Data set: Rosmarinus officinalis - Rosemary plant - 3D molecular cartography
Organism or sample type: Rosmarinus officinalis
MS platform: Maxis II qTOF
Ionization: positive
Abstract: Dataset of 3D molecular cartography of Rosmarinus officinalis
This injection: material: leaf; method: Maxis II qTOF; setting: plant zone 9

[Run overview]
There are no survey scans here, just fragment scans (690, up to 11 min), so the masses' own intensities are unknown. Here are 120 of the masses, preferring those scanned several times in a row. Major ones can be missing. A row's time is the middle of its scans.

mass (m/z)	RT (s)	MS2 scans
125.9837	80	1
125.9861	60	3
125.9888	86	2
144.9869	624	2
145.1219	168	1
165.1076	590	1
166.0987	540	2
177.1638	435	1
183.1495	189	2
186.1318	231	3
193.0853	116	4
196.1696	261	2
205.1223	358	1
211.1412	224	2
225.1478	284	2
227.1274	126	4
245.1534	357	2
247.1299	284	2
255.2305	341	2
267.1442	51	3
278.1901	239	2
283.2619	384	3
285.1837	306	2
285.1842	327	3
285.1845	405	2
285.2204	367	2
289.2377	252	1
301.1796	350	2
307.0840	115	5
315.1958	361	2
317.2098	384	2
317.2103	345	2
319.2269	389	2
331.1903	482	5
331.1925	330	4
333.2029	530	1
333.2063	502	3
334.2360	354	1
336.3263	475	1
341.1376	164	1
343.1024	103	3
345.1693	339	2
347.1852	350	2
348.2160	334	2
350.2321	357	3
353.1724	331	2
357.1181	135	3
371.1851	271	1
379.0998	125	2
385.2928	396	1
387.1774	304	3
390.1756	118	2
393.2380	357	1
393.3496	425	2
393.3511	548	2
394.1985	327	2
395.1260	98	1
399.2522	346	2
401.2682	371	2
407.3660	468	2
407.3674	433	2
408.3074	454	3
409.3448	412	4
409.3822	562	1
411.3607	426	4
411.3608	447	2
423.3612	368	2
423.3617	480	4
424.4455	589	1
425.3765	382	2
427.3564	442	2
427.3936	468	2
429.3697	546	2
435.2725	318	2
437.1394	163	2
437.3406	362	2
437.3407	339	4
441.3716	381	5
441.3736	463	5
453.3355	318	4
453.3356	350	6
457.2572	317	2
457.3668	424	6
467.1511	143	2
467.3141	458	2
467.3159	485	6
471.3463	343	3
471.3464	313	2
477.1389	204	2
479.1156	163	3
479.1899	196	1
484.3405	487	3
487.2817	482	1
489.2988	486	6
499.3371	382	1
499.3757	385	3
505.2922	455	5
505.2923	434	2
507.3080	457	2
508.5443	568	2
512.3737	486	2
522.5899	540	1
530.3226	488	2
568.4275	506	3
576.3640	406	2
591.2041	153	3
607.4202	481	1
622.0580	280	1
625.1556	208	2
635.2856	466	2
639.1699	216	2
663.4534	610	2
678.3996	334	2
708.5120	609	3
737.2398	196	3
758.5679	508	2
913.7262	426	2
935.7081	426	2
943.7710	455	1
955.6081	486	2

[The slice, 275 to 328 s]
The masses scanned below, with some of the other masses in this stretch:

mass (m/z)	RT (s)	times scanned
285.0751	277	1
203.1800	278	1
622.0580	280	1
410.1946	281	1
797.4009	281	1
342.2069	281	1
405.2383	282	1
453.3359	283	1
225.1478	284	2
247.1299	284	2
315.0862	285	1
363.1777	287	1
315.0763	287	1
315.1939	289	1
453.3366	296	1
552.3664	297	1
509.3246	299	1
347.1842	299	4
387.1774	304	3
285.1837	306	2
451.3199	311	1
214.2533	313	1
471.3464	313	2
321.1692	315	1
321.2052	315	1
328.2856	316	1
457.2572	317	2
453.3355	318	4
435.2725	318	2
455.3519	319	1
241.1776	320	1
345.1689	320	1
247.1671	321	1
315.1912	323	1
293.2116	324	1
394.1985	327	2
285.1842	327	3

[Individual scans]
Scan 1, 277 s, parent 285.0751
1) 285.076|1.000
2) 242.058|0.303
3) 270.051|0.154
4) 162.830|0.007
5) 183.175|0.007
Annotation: [M+H]+ of C16H12O5; a weak lead is Acacetin, COc1ccc(-c2cc(=O)c3c(O)cc(O)cc3o2)cc1 or something close to it. Confidence 0.53.
Ranked candidates for C16H12O5 [M+H]+: Acacetin, COc1ccc(-c2cc(=O)c3c(O)cc(O)cc3o2)cc1: 0.30; Genkwanin, COc1cc(O)c2c(=O)cc(-c3ccc(O)cc3)oc2c1: 0.10; Physcion, COc1cc(O)c2c(c1)C(=O)c1cc(C)cc(O)c1C2=O: 0.08; something else: 0.52
Annotated peaks: 242.058 C14H10O4+•; 270.051 C15H10O5+•; 285.076 C16H13O5+ (precursor)

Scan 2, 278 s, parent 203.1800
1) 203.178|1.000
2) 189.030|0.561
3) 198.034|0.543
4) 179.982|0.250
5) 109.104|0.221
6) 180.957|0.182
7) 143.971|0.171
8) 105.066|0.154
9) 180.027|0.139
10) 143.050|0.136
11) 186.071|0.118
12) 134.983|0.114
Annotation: Tentative composition C15H23+. This scan alone may not settle the call. Some main peaks are unassigned, so the spectrum may be mixed.

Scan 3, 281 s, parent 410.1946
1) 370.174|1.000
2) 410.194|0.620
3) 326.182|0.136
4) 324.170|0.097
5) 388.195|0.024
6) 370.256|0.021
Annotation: Tentative composition C22H29NNaO5+. This ion alone may not settle the call. Confidence 0.70.
Annotated peaks: 370.174 C20H27NaO5+•; 410.194 C22H29NNaO5+ (precursor)

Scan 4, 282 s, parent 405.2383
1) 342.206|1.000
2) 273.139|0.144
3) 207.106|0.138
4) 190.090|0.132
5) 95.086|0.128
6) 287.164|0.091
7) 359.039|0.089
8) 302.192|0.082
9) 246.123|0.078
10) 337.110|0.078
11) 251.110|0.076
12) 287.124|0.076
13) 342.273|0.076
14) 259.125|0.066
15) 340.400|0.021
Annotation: Tentative composition C22H33N2O5+. Confidence 0.74.
Annotated peaks: 95.086 C7H11+; 273.139 C19H17N2+; 287.164 C18H23O3+; 342.206 C21H28NO3+ (CH5NO2 lost)

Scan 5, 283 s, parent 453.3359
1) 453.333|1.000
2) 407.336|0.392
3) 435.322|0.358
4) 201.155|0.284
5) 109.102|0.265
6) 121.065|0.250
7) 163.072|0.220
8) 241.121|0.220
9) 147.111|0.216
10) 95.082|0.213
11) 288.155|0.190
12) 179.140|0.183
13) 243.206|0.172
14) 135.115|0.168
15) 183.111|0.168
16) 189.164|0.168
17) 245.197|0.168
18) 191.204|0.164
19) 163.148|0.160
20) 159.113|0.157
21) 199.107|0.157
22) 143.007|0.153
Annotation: The ion is C30H45O3+.

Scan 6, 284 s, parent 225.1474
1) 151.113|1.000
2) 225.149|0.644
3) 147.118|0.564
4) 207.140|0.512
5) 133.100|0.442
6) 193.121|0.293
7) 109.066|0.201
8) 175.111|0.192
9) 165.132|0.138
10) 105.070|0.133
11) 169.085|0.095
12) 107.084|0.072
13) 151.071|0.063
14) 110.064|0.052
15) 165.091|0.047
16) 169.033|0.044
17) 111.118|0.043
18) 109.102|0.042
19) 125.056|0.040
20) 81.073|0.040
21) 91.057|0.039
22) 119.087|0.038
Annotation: The ion is C13H21O3+. This scan alone may not settle the call.

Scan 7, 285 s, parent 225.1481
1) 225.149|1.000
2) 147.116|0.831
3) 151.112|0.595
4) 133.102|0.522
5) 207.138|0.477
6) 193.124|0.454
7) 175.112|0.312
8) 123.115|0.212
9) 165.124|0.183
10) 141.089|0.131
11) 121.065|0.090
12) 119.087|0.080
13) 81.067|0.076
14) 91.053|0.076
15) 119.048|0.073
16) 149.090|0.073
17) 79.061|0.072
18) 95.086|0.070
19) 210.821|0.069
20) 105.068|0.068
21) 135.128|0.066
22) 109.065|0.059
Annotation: C13H21O3+; most likely C13H20O3 as [M+H]+. No structure assigned. This scan alone may not settle the call. Confidence 0.87.
Annotated peaks: 91.053 C7H7+; 95.086 C7H11+; 109.065 C7H9O+; 121.065 C8H9O+; 133.102 C10H13+ (C3H8O3 lost); 147.116 C11H15+ (C2H6O3 lost); 151.112 C10H15O+ (C3H6O2 lost); 175.112 C12H15O+; 207.138 C13H19O2+ (H2O lost); 225.149 C13H21O3+ (precursor)

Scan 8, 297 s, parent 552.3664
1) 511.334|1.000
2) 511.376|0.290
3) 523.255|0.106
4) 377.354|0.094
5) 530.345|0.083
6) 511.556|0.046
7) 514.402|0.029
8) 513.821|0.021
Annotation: Tentative composition C27H55NO8P+. Some main peaks are unassigned, so the spectrum may be mixed.

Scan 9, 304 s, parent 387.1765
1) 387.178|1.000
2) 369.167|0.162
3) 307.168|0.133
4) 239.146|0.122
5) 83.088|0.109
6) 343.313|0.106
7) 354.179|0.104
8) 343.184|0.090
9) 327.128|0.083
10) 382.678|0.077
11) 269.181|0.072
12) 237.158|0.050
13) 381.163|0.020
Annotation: Tentative composition C20H28NaO6+. This scan alone may not settle the call.

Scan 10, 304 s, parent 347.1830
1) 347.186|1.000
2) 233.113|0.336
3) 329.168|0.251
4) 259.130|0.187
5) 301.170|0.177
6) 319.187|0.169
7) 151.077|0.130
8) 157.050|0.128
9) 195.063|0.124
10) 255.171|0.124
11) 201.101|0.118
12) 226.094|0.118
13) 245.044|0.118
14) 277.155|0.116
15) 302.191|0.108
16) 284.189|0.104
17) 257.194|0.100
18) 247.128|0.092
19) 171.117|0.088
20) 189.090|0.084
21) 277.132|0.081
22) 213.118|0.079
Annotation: Tentative composition C20H27O5+. This scan alone may not settle the call. Some main peaks are unassigned, so the spectrum may be mixed.

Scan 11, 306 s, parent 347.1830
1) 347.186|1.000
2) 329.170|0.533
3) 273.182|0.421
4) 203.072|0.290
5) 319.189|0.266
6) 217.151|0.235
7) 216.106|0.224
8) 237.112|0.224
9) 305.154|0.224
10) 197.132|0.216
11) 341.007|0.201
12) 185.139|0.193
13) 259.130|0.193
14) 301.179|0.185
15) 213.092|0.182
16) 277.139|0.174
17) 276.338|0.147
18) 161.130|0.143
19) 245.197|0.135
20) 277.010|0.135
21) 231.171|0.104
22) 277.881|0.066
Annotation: The ion is C20H27O5+. This scan alone may not settle the call.

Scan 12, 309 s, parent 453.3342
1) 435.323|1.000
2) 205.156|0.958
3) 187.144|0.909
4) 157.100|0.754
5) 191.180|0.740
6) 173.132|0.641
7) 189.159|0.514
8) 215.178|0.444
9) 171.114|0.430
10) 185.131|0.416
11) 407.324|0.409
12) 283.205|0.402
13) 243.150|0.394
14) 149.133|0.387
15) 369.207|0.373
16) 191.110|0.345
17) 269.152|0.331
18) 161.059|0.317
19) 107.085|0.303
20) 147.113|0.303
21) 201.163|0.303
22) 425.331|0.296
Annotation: Losses from the precursor: H2O to 435.323. Low-mass fragments fit 173.132 C13H17+, 107.085 C8H11+.

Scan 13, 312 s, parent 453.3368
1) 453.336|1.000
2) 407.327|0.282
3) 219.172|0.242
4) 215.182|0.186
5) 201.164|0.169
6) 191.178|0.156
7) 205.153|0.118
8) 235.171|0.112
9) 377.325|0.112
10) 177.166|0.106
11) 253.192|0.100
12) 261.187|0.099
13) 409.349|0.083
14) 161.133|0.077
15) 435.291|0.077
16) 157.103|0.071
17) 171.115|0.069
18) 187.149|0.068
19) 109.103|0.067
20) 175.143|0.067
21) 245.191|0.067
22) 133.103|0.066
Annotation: Tentative composition C30H45O3+.

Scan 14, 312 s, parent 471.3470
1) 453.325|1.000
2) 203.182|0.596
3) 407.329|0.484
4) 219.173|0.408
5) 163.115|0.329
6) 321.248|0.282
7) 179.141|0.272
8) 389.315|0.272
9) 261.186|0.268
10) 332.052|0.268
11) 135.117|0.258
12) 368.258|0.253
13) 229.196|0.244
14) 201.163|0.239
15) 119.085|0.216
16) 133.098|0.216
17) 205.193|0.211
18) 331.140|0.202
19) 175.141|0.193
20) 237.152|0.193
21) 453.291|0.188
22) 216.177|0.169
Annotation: The ion is C30H47O4+. Some main peaks are unassigned, so the spectrum may be mixed.

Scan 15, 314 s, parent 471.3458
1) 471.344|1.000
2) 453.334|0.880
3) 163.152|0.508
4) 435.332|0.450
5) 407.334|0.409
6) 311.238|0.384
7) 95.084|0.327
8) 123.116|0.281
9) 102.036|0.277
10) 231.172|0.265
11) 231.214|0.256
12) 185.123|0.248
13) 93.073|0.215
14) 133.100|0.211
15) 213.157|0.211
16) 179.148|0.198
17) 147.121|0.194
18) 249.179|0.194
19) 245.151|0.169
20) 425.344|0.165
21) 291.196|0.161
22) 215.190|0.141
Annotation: The ion is C30H47O4+.

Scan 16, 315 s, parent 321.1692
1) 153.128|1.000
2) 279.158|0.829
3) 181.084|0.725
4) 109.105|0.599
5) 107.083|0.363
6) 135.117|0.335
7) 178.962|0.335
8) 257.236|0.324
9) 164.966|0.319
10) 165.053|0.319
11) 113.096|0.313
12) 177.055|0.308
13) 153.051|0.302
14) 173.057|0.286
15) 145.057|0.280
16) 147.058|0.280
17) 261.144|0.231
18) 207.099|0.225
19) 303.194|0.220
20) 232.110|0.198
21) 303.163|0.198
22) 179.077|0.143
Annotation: Tentative composition C18H25O5+. Some main peaks are unassigned, so the spectrum may be mixed.

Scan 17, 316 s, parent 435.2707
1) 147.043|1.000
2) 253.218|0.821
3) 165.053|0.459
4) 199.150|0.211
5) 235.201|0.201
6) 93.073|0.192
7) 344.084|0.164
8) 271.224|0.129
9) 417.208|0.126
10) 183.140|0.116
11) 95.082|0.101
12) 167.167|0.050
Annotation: Tentative composition C23H40NaO6+.

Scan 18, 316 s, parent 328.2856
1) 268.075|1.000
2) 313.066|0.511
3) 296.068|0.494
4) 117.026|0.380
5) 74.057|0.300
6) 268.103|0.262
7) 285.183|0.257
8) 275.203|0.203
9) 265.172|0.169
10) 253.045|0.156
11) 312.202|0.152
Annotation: Tentative composition C19H38NO3+. This scan alone may not settle the call. Some main peaks are unassigned, so the spectrum may be mixed.

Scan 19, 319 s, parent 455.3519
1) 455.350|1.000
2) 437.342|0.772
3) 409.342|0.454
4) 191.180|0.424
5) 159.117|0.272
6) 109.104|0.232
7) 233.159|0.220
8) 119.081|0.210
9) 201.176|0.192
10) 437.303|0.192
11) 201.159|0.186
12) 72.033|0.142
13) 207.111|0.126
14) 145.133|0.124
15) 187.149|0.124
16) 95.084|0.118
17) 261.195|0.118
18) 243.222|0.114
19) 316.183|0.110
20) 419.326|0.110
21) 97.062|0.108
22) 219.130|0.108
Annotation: The ion is C30H47O3+.

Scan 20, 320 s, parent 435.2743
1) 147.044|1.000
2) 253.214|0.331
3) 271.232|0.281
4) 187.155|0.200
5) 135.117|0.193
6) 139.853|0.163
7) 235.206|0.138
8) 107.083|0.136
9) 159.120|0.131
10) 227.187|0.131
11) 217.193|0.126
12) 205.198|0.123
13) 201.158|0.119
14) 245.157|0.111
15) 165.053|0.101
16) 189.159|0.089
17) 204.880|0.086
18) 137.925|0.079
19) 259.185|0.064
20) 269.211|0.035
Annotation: Tentative composition C25H39O6+.

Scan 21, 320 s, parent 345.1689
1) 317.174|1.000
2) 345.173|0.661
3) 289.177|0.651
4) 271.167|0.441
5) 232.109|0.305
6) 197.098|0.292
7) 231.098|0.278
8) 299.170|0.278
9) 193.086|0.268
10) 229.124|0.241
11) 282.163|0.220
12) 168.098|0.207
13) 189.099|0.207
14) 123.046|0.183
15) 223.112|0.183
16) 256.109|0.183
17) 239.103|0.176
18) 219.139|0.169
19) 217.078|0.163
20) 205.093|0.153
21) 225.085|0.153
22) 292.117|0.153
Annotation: Losses from the precursor: CO to 317.174, C2H2O3 to 271.167.

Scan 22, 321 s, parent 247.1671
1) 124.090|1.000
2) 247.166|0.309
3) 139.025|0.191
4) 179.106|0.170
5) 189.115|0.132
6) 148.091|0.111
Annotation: Tentative composition C12H19N6+. This scan alone may not settle the call. Some main peaks are unassigned, so the spectrum may be mixed.

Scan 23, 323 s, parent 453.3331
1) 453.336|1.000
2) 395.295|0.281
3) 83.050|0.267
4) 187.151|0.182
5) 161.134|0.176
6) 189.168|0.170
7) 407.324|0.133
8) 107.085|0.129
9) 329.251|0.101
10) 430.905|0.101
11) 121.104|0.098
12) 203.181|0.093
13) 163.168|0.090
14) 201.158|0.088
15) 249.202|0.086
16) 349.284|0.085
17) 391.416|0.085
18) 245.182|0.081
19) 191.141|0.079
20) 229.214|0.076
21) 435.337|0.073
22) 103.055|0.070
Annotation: Tentative composition C30H45O3+. This scan alone may not settle the call.

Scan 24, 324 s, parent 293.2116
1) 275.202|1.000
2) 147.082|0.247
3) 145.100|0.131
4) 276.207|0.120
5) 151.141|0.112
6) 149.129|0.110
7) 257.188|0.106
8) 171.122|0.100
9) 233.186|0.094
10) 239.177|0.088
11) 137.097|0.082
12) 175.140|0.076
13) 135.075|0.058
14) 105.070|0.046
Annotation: The ion is C18H29O3+.

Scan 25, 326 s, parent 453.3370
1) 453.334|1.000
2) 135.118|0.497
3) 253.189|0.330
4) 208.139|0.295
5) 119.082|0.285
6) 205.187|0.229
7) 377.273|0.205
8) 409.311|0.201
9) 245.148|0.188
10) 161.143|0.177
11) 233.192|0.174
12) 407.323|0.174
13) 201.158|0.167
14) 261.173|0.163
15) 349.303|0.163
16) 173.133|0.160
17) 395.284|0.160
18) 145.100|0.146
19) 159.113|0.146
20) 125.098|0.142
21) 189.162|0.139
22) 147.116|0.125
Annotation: Tentative composition C30H45O3+. Some main peaks are unassigned, so the spectrum may be mixed.

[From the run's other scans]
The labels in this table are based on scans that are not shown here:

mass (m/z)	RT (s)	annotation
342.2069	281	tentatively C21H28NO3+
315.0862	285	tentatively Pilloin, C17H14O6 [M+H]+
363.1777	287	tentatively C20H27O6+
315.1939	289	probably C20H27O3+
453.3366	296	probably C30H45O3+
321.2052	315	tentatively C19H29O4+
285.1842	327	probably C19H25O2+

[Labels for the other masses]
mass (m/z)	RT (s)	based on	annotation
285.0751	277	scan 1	tentatively Acacetin or an isomer, C16H12O5 [M+H]+
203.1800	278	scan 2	tentatively C15H23+ (the spectrum may be mixed)
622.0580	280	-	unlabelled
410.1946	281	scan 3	tentatively C22H29NNaO5+
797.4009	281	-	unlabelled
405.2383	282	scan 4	tentatively C22H33N2O5+
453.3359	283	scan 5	probably C30H45O3+
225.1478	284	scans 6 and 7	probably C13H20O3 [M+H]+
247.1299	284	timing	probably [M+Na]+ of the molecule that gives 225.1478 (C13H20O3)
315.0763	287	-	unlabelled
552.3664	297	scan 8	tentatively C27H55NO8P+ (the spectrum may be mixed)
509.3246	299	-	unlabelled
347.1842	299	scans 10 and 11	tentatively C20H27O5+ (the spectrum may be mixed)
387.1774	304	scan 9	tentatively C20H28NaO6+
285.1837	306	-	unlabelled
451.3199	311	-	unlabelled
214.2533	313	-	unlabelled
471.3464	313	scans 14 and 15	probably C30H47O4+ (the spectrum may be mixed)
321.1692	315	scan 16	tentatively C18H25O5+ (the spectrum may be mixed)
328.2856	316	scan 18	tentatively C19H38NO3+ (the spectrum may be mixed)
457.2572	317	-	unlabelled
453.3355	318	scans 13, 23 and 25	tentatively C30H45O3+
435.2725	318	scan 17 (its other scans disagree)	tentatively C23H40NaO6+
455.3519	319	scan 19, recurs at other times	probably C30H47O3+ (perhaps background, or a peak's tail)
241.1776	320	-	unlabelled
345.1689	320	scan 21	unlabelled
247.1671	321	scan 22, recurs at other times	tentatively C12H19N6+ (the spectrum may be mixed) (perhaps background, or a peak's tail)
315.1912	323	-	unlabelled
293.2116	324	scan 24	probably C18H29O3+
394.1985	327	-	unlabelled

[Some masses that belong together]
- At 284 s, 2 masses probably come from one molecule, C13H20O3: 225.1478 [M+H]+ and 247.1299 [M+Na]+.